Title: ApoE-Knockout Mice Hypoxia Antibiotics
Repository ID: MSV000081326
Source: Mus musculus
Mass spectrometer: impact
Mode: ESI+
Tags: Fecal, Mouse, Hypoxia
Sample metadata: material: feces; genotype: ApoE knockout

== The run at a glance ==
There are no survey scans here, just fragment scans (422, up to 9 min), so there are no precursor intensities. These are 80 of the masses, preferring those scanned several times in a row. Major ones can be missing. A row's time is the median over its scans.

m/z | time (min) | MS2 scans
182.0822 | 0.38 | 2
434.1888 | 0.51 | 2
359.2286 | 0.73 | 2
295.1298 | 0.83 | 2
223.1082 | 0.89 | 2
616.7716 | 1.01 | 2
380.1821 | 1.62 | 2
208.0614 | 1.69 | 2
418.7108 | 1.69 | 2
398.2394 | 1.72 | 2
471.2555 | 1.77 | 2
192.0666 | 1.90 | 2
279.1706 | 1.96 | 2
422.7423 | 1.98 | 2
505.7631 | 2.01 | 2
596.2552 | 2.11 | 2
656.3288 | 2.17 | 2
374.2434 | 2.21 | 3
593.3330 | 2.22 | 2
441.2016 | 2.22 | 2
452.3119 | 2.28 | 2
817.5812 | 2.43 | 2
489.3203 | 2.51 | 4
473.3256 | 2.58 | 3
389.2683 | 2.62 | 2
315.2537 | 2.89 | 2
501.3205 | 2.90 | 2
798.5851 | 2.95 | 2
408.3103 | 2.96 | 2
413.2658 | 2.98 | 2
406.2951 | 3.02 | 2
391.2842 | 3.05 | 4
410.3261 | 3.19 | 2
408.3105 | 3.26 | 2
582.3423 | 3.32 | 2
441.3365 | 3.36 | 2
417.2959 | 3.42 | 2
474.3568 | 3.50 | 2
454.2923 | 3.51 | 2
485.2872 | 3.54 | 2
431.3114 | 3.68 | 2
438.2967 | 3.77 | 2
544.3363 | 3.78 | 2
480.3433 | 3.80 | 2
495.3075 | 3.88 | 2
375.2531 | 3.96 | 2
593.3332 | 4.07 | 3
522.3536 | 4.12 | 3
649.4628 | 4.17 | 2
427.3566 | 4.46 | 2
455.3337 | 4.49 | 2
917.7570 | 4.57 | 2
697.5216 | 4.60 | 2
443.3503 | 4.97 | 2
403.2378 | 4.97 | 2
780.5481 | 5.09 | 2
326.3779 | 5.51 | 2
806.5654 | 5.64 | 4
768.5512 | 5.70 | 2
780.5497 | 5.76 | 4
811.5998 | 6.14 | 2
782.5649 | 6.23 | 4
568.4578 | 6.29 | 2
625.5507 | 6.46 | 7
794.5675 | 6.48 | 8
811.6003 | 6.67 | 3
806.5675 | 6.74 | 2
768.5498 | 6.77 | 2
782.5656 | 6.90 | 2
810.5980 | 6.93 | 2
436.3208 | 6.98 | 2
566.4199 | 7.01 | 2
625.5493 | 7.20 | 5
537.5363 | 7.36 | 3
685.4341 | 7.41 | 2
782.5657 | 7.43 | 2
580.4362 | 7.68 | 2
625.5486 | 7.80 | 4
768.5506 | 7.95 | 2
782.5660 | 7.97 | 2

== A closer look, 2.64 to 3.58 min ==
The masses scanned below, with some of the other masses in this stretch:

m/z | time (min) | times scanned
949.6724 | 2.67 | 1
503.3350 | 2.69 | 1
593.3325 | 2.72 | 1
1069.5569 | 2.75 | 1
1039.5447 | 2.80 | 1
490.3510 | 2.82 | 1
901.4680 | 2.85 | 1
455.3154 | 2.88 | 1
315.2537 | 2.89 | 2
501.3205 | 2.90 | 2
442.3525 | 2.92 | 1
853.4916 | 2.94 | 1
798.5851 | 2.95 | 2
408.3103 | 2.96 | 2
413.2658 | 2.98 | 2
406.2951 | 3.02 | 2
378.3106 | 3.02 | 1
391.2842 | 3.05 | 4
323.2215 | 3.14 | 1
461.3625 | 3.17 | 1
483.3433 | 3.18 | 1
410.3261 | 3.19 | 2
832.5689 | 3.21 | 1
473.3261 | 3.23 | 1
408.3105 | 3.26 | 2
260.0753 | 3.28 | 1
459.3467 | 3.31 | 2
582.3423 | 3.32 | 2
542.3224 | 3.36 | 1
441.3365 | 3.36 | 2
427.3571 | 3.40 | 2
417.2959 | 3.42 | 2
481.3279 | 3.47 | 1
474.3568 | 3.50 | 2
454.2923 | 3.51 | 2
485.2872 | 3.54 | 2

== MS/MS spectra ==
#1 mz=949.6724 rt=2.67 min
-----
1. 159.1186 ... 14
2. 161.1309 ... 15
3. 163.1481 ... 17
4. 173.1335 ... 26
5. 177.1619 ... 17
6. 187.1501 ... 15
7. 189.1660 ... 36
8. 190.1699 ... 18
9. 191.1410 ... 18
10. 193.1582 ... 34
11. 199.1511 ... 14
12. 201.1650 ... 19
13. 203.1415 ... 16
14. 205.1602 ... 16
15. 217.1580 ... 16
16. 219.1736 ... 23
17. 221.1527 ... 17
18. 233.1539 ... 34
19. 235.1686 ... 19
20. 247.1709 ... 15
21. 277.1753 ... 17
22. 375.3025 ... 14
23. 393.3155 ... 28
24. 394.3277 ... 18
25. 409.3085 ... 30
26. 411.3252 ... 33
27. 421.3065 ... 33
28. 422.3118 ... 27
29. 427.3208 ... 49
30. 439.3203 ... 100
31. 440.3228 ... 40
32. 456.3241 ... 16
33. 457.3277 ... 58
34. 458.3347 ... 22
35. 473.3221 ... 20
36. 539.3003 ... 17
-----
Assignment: By mass alone: 173.1335 C13H17+, 163.1481 C12H19+. No confident formula. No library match.

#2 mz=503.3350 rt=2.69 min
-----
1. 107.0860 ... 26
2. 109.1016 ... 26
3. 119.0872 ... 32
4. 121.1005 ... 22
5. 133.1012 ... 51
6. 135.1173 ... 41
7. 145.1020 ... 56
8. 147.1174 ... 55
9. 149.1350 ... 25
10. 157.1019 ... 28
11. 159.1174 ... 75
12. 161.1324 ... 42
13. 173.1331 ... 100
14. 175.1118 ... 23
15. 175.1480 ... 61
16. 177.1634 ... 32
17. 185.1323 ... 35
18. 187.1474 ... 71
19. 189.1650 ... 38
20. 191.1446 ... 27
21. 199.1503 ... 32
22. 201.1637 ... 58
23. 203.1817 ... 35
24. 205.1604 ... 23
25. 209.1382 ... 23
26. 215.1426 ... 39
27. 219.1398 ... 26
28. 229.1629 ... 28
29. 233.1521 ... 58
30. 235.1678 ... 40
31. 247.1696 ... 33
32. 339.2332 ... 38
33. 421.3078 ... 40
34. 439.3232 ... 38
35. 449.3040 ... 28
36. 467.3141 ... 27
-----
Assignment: Tentatively ilexgeninA, CC1CCC2(C(=O)O)CCC3(C)C(=CCC4C5(C)CCC(O)C(C)(C(=O)O)C5CCC43C)C2C1(C)O or a related isomer (C30H46O6, [M+H]+). (p = 0.53). Class: Prenol lipids.
Assigned peaks: m/z 107.0860 C8H11+; m/z 109.1016 C8H13+; m/z 133.1012 C10H13+; m/z 135.1173 C10H15+; m/z 145.1020 C11H13+; m/z 147.1174 C11H15+; m/z 157.1019 C12H13+; m/z 159.1174 C12H15+; m/z 161.1324 C12H17+; m/z 173.1331 C13H17+; m/z 175.1118 C12H15O+; m/z 175.1480 C13H19+; m/z 185.1323 C14H17+; m/z 189.1650 C14H21+; m/z 191.1446 C13H19O+; m/z 201.1637 C15H21+; m/z 205.1604 C14H21O+; m/z 209.1382 C9H21O5+; m/z 219.1398 C14H19O2+; m/z 247.1696 C16H23O2+; m/z 339.2332 C23H31O2+; m/z 439.3232 C29H43O3+ (CH2O2 + H2O lost)

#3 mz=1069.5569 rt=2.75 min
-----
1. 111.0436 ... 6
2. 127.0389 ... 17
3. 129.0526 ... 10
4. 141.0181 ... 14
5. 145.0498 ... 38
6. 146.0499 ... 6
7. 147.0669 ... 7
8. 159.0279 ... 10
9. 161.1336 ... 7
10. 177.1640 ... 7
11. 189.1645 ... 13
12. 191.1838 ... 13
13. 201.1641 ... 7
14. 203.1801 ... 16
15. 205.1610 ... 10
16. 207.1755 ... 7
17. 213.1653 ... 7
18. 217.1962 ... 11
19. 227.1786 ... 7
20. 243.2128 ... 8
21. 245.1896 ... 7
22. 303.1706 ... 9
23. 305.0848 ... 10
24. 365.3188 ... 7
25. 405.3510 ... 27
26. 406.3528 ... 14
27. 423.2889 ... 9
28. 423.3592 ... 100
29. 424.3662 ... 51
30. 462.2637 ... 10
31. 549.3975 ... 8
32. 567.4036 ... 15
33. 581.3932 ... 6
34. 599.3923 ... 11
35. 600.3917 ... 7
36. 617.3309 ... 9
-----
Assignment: The ion is C54H85O21+.

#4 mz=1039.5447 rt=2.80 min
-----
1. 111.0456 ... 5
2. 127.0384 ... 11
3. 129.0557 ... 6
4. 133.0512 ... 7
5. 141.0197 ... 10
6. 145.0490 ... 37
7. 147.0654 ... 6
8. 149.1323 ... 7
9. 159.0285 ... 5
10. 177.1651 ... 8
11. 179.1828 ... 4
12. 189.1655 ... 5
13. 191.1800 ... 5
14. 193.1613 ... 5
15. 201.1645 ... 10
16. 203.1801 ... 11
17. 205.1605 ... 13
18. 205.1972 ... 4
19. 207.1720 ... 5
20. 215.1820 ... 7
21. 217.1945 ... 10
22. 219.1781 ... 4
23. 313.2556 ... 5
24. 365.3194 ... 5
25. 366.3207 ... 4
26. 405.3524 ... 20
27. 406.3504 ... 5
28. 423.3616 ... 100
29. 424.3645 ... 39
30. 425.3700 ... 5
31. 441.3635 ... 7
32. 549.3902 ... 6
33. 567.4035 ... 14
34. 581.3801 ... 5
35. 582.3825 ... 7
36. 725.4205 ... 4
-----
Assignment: Likely 3-Rha(1-2)Ara(1-2)GluA-22-DDMP Soyasaponenol B (NMR), CC1=C(O)C(=O)CC(OC2CC(C)(C)CC3C4=CCC5C6(C)CCC(OC7OC(C(=O)O)C(O)C(O)C7OC7OCC(O)C(O)C7OC7OC(C)C(O)C(O)C7O)C(C)(CO)C6CCC5(C)C4(C)CCC23C)O1 or a close isomer (C53H82O20, [M+H]+). (p = 0.78). Class: Organooxygen compounds.
Assigned peaks: m/z 111.0456 C6H7O2+; m/z 129.0557 C6H9O3+; m/z 141.0197 C6H5O4+; m/z 147.0654 C6H11O4+; m/z 149.1323 C11H17+; m/z 159.0285 C6H7O5+; m/z 177.1651 C13H21+; m/z 189.1655 C14H21+; m/z 191.1800 C14H23+; m/z 201.1645 C15H21+; m/z 203.1801 C15H23+; m/z 205.1605 C14H21O+; m/z 205.1972 C15H25+; m/z 313.2556 C22H33O+; m/z 405.3524 C30H45+; m/z 423.3616 C30H47O+

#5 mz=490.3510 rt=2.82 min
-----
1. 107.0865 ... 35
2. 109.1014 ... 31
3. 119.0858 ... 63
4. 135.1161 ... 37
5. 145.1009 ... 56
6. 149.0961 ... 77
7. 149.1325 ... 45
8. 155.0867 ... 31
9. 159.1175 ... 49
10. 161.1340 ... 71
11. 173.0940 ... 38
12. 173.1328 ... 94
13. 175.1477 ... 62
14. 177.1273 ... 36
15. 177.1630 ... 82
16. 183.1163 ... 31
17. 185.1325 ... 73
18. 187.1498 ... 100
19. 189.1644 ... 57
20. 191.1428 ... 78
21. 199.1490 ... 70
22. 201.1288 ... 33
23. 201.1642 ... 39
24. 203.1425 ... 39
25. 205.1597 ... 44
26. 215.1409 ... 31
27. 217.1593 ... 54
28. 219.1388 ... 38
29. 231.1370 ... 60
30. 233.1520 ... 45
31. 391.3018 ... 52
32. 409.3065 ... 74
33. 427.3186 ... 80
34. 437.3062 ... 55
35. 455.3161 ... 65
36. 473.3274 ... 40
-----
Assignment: C29H48NO5+; most likely C29H44O5 as [M+NH4]+. No structure assigned. (p = 0.85).
Assigned peaks: m/z 107.0865 C8H11+; m/z 109.1014 C8H13+; m/z 119.0858 C9H11+; m/z 145.1009 C11H13+; m/z 149.0961 C10H13O+; m/z 149.1325 C11H17+; m/z 155.0867 C12H11+; m/z 159.1175 C12H15+; m/z 161.1340 C12H17+; m/z 173.1328 C13H17+; m/z 177.1273 C12H17O+; m/z 185.1325 C14H17+; m/z 187.1498 C14H19+; m/z 189.1644 C14H21+; m/z 191.1428 C13H19O+; m/z 199.1490 C15H19+; m/z 201.1288 C14H17O+; m/z 201.1642 C15H21+; m/z 205.1597 C14H21O+; m/z 217.1593 C15H21O+; m/z 219.1388 C14H19O2+; m/z 391.3018 C28H39O+; m/z 437.3062 C29H41O3+ (2 H2O + NH3 lost); m/z 455.3161 C29H43O4+ (H2O + NH3 lost); m/z 473.3274 C29H45O5+ (NH3 lost)

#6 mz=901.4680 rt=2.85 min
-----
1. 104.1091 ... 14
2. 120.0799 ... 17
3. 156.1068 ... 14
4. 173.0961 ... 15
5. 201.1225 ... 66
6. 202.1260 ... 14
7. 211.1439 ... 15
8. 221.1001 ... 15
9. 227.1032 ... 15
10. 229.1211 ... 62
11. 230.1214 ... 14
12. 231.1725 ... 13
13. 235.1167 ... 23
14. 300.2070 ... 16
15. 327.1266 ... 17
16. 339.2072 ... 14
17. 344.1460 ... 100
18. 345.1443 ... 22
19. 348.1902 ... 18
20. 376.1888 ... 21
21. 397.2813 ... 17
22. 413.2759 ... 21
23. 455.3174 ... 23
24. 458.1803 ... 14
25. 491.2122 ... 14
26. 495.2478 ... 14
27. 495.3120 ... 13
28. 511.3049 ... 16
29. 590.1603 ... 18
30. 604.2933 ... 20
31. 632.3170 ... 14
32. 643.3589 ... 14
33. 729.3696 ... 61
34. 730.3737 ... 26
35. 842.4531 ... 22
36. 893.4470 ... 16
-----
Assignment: No confident formula. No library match.

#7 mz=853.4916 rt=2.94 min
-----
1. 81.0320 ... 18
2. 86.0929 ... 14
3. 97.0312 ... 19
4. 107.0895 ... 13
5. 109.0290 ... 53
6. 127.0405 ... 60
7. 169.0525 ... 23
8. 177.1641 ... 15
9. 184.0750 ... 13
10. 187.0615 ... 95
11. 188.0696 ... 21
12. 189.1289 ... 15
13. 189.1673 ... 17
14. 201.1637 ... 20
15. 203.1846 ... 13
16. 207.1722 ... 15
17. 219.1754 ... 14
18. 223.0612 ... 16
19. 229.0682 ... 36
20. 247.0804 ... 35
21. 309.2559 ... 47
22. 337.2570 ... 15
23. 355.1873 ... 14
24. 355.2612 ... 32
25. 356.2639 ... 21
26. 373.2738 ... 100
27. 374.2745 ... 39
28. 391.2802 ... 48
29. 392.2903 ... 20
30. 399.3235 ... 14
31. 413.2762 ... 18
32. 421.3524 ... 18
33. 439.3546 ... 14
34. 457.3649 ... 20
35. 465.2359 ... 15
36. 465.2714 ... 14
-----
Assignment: Ion formula probably C45H73O15+. A better scan would help confirm this. (p = 0.81).
Assigned peaks: m/z 109.0290 C6H5O2+; m/z 127.0405 C6H7O3+; m/z 177.1641 C13H21+; m/z 187.0615 C8H11O5+; m/z 189.1289 C13H17O+; m/z 201.1637 C15H21+; m/z 219.1754 C15H23O+; m/z 223.0612 C11H11O5+; m/z 373.2738 C24H37O3+; m/z 413.2762 C19H41O9+; m/z 421.3524 C23H49O6+; m/z 465.2359 C21H37O11+; m/z 465.2714 C22H41O10+

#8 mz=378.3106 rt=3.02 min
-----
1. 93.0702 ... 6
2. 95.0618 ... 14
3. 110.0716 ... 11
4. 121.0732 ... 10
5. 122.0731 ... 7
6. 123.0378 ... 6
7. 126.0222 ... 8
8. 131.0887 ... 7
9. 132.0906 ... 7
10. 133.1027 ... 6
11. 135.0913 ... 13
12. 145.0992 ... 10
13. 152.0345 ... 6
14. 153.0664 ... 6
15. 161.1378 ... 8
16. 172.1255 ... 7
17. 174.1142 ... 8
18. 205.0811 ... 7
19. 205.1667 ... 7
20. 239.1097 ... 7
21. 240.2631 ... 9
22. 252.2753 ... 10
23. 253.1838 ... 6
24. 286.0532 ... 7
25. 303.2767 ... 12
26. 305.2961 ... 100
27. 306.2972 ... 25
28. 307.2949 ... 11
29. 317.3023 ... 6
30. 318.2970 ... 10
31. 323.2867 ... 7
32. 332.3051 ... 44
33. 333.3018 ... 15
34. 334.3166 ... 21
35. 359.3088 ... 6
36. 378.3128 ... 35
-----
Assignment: C22H40N3O2+; most likely C22H39N3O2 as [M+H]+. No structure assigned. A better scan would help confirm this. (p = 0.75).
Assigned peaks: m/z 93.0702 C7H9+; m/z 95.0618 C5H7N2+; m/z 110.0716 C5H8N3+; m/z 133.1027 C10H13+; m/z 135.0913 C8H11N2+; m/z 153.0664 C7H9N2O2+; m/z 305.2961 C20H37N2+ (C2H3NO2 lost); m/z 378.3128 C22H40N3O2+ precursor
Possible structures for C22H39N3O2 [M+H]+ (probability): CCCCCCCCCCCCCCCC1NC(C(=O)O)Cc2[nH]cnc21 (in silico) 0.14; not listed 0.86

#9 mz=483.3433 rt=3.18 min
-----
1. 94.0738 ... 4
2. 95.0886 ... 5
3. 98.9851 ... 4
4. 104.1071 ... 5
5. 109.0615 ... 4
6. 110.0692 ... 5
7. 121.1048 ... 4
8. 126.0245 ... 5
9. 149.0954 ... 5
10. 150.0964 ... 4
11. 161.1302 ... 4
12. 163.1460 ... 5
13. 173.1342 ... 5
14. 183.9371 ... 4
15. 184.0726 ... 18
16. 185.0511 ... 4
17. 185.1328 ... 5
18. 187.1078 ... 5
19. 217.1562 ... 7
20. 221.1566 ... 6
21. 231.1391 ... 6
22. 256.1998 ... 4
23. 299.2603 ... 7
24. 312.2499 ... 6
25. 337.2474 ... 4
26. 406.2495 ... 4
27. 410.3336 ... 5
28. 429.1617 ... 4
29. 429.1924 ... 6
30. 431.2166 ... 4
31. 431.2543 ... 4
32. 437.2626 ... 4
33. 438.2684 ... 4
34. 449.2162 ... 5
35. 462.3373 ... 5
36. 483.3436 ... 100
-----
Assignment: By mass alone: 173.1342 C13H17+, 104.1071 C5H14NO+. No confident formula. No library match.

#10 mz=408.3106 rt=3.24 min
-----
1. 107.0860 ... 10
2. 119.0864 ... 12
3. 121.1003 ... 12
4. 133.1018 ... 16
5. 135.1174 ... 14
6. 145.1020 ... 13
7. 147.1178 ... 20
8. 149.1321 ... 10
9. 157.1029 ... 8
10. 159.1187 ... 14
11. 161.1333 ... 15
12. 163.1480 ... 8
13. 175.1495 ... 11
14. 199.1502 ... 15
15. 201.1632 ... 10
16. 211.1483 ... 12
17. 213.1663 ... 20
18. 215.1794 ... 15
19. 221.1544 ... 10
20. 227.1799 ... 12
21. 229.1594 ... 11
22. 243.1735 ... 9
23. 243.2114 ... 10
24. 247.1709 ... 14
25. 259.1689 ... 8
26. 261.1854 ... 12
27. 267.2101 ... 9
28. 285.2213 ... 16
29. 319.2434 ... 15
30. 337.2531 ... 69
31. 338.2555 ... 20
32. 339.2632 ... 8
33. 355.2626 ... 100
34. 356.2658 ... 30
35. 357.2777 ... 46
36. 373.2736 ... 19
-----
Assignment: Tentatively 7alpha-hydroxy-3-oxo-5beta-cholan-24-oate, CC(CCC(=O)O)C1CCC2C3C(O)CC4CC(=O)CCC4(C)C3CCC12C or a related isomer (C24H38O4, [M+NH4]+). (p = 0.67). Class: Steroids and steroid derivatives.
Assigned peaks: m/z 107.0860 C8H11+; m/z 119.0864 C9H11+; m/z 133.1018 C10H13+; m/z 135.1174 C10H15+; m/z 145.1020 C11H13+; m/z 147.1178 C11H15+; m/z 157.1029 C12H13+; m/z 161.1333 C12H17+; m/z 163.1480 C12H19+; m/z 175.1495 C13H19+; m/z 199.1502 C15H19+; m/z 211.1483 C16H19+; m/z 215.1794 C16H23+; m/z 221.1544 C14H21O2+; m/z 243.2114 C18H27+; m/z 247.1709 C16H23O2+; m/z 261.1854 C17H25O2+; m/z 319.2434 C24H31+; m/z 337.2531 C24H33O+; m/z 355.2626 C24H35O2+ (2 H2O + NH3 lost); m/z 373.2736 C24H37O3+ (H2O + NH3 lost)
Possible structures for C24H38O4 [M+NH4]+ (probability): 7alpha-hydroxy-3-oxo-5beta-cholan-24-oate, CC(CCC(=O)O)C1CCC2C3C(O)CC4CC(=O)CCC4(C)C3CCC12C 0.40; 12alpha-hydroxy-3-oxo-5beta-cholan-24-oate, CC(CCC(=O)O)C1CCC2C3CCC4CC(=O)CCC4(C)C3CC(O)C12C 0.24; 3beta-Hydroxy-11-oxo-5beta-cholan-24-oic Acid, CC(CCC(=O)O)C1CCC2C3CCC4CC(O)CCC4(C)C3C(=O)CC12C 0.06; CC(CCC(=O)O)C1CCC2C3CC(=O)C4CC(O)CCC4(C)C3CCC12C 0.05; not listed 0.25

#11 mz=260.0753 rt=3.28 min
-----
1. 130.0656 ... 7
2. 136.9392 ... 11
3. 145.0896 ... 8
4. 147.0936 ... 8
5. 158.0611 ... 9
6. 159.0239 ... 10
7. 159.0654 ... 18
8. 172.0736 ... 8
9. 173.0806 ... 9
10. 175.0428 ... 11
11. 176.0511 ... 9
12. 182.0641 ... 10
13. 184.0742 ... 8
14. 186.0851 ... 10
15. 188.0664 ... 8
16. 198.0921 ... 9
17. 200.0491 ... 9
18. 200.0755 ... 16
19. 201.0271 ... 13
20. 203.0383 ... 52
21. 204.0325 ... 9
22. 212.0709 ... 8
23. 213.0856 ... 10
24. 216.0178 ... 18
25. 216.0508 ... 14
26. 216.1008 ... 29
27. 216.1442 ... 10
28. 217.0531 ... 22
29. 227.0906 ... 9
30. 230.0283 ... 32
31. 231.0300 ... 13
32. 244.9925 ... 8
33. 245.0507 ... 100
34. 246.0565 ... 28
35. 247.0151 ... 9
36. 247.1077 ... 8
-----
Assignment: Ion formula probably C14H14NO2S+. A better scan would help confirm this.

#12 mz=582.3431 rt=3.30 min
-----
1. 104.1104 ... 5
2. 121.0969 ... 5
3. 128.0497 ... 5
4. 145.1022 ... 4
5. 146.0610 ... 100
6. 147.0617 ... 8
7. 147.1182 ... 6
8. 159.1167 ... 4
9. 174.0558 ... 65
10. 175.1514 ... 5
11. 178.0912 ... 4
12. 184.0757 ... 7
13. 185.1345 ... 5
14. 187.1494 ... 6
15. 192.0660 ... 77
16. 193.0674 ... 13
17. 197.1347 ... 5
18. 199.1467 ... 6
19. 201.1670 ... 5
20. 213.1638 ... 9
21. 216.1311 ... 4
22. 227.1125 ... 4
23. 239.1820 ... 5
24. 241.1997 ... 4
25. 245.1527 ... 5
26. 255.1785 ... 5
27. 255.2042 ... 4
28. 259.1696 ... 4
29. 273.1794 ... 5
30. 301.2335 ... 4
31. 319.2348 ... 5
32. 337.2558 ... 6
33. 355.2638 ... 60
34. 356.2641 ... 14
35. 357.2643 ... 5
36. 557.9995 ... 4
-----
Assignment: C34H48NO7+; most likely C34H47NO7 as [M+H]+. No structure assigned. A better scan would help confirm this. (p = 0.85).
Assigned peaks: m/z 128.0497 C9H6N+; m/z 145.1022 C11H13+; m/z 146.0610 C9H8NO+; m/z 147.1182 C11H15+; m/z 159.1167 C12H15+; m/z 174.0558 C10H8NO2+; m/z 184.0757 C12H10NO+; m/z 185.1345 C14H17+; m/z 187.1494 C14H19+; m/z 192.0660 C10H10NO3+; m/z 213.1638 C16H21+; m/z 227.1125 C8H19O7+; m/z 239.1820 C18H23+; m/z 259.1696 C17H23O2+; m/z 337.2558 C24H33O+; m/z 355.2638 C24H35O2+; m/z 357.2643 C20H37O5+
Possible structures for C34H47NO7 [M+H]+ (probability): CC(CCC(=O)O)C1CCC2C3C(O)CC4CC(OC(=O)CC5C(=O)Nc6ccccc65)CCC4(C)C3CC(O)C12C (in silico) 0.15; not listed 0.85

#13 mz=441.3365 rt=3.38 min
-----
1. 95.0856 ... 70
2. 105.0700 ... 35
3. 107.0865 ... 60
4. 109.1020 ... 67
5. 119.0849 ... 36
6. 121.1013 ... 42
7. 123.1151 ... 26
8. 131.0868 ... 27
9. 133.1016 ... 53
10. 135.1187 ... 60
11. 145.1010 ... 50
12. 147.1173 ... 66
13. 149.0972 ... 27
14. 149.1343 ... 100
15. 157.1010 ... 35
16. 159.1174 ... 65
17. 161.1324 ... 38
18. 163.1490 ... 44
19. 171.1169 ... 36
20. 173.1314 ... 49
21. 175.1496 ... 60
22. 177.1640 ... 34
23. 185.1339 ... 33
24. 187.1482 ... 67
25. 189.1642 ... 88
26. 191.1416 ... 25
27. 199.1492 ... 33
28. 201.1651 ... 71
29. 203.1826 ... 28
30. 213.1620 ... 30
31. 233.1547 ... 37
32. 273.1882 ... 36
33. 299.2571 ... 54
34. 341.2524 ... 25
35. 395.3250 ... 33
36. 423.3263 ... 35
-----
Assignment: The ion is C29H45O3+. (p = 1.00).
Assigned peaks: m/z 95.0856 C7H11+; m/z 105.0700 C8H9+; m/z 107.0865 C8H11+; m/z 109.1020 C8H13+; m/z 121.1013 C9H13+; m/z 131.0868 C10H11+; m/z 133.1016 C10H13+; m/z 145.1010 C11H13+; m/z 147.1173 C11H15+; m/z 149.0972 C10H13O+; m/z 157.1010 C12H13+; m/z 159.1174 C12H15+; m/z 161.1324 C12H17+; m/z 163.1490 C12H19+; m/z 171.1169 C13H15+; m/z 175.1496 C13H19+; m/z 177.1640 C13H21+; m/z 185.1339 C14H17+; m/z 187.1482 C14H19+; m/z 189.1642 C14H21+; m/z 199.1492 C15H19+; m/z 201.1651 C15H21+; m/z 233.1547 C15H21O2+; m/z 423.3263 C29H43O2+ (H2O lost)

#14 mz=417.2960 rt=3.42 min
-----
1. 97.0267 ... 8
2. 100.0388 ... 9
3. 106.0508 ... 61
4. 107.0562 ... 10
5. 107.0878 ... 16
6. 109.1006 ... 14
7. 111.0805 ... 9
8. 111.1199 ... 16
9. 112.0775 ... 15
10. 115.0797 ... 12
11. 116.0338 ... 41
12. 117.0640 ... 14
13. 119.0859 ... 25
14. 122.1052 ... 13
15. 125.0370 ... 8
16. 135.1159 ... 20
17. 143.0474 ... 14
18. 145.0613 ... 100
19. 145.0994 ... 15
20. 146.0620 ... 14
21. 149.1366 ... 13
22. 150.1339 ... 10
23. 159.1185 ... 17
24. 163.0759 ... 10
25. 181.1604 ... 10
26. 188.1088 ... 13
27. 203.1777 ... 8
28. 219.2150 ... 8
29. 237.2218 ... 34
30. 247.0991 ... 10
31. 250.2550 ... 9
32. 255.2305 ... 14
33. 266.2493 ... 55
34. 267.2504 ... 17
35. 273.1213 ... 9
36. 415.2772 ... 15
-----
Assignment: Ion formula probably C21H41N2O6+. (p = 0.63).
Assigned peaks: m/z 100.0388 C4H6NO2+; m/z 106.0508 C3H8NO3+; m/z 111.0805 C7H11O+; m/z 116.0338 C4H6NO3+; m/z 119.0859 C9H11+; m/z 145.0613 C5H9N2O3+; m/z 159.1185 C12H15+; m/z 163.0759 C10H11O2+; m/z 181.1604 C12H21O+; m/z 188.1088 C12H14NO+; m/z 237.2218 C16H29O+; m/z 250.2550 C17H32N+; m/z 266.2493 C17H32NO+

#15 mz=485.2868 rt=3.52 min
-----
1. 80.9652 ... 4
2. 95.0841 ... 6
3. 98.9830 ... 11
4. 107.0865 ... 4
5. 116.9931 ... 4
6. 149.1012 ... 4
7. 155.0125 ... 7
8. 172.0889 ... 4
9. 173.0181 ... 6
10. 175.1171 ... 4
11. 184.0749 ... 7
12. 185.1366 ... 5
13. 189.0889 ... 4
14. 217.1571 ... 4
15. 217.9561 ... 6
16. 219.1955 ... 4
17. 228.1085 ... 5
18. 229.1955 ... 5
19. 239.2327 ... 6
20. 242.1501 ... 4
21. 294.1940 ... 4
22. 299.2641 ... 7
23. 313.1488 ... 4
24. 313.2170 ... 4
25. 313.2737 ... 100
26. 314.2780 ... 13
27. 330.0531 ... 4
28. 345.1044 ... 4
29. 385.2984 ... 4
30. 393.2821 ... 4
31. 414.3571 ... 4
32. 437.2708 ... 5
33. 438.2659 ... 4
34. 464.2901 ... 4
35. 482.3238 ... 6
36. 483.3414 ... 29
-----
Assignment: Likely the lipid LPG 16:0 (C22H45O9P, [M+H]+). (p = 0.74).
Assigned peaks: m/z 219.1955 C12H27O3+; m/z 229.1955 C17H25+; m/z 313.2737 C19H37O3+; m/z 437.2708 C21H42O7P+ (CH4O2 lost)

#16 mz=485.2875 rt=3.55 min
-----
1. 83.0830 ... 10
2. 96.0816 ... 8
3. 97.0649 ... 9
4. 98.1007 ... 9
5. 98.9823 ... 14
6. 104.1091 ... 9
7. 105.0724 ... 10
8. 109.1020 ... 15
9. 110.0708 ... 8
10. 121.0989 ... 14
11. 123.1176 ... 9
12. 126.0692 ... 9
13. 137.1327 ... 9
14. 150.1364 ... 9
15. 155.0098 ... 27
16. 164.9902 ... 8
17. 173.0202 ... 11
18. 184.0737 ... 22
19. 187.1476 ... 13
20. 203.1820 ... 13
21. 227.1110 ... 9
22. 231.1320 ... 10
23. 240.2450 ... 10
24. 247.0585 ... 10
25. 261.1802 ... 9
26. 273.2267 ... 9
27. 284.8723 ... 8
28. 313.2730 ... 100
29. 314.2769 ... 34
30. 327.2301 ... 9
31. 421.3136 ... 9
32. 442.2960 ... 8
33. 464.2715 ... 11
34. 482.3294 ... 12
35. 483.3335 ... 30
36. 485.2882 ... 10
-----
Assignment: The ion is C22H46O9P+.

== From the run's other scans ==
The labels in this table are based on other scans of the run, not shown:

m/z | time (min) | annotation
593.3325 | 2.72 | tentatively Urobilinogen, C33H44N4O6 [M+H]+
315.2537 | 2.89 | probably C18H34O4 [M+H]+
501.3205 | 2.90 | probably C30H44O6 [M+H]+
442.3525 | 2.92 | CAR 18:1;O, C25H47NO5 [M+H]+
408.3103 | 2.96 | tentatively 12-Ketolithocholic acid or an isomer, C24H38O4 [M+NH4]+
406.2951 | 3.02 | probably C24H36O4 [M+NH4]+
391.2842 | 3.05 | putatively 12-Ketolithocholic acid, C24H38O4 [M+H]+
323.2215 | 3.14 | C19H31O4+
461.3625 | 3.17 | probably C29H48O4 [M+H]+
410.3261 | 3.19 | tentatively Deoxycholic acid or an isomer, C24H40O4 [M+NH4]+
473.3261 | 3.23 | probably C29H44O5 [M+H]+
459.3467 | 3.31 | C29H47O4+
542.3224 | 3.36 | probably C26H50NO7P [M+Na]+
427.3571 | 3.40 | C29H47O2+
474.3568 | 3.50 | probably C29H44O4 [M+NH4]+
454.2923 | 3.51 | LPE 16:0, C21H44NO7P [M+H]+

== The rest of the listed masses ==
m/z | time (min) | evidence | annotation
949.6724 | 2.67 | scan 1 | no label
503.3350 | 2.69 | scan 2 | tentatively ilexgeninA or an isomer, C30H46O6 [M+H]+
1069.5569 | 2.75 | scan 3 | probably C54H85O21+
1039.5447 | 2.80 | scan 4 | likely 3-Rha(1-2)Ara(1-2)GluA-22-DDMP Soyasaponenol B (NMR) or an isomer, C53H82O20 [M+H]+
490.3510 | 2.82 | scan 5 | probably C29H44O5 [M+NH4]+
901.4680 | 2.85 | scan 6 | no label
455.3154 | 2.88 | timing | probably [M+H-H2O]+ of the molecule that gives 490.3510 (C29H44O5)
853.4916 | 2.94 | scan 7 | tentatively C45H73O15+
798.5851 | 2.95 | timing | probably [2M+NH4]+ of the molecule that gives 408.3103 (tentatively 12-Ketolithocholic acid or an isomer)
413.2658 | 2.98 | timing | probably [M+Na]+ of the molecule that gives 391.2842 (putatively 12-Ketolithocholic acid)
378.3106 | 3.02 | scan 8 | probably C22H39N3O2 [M+H]+
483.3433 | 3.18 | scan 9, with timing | probably [M+Na]+ of the molecule that gives 461.3625 (C29H48O4)
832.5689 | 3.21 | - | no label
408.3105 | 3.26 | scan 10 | tentatively 7alpha-hydroxy-3-oxo-5beta-cholan-24-oate or an isomer, C24H38O4 [M+NH4]+
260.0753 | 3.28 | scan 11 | tentatively C14H14NO2S+
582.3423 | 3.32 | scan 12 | probably C34H47NO7 [M+H]+
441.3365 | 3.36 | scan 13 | C29H45O3+
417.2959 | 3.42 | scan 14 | tentatively C21H41N2O6+
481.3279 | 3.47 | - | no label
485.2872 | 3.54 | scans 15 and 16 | likely LPG 16:0, C22H45O9P [M+H]+

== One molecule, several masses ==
- At 2.82 min, 2 masses probably come from one molecule, C29H44O5: 490.3510 [M+NH4]+ and 455.3154 [M+H-H2O]+.
- At 2.96 min, 2 masses probably come from one molecule, tentatively 12-Ketolithocholic acid or an isomer (C24H38O4): 408.3103 [M+NH4]+ and 798.5851 [2M+NH4]+.
- At 3.05 min, 2 masses probably come from one molecule, putatively 12-Ketolithocholic acid (C24H38O4): 391.2842 [M+H]+ and 413.2658 [M+Na]+.
- At 3.17 min, 2 masses probably come from one molecule, C29H48O4: 461.3625 [M+H]+ and 483.3433 [M+Na]+.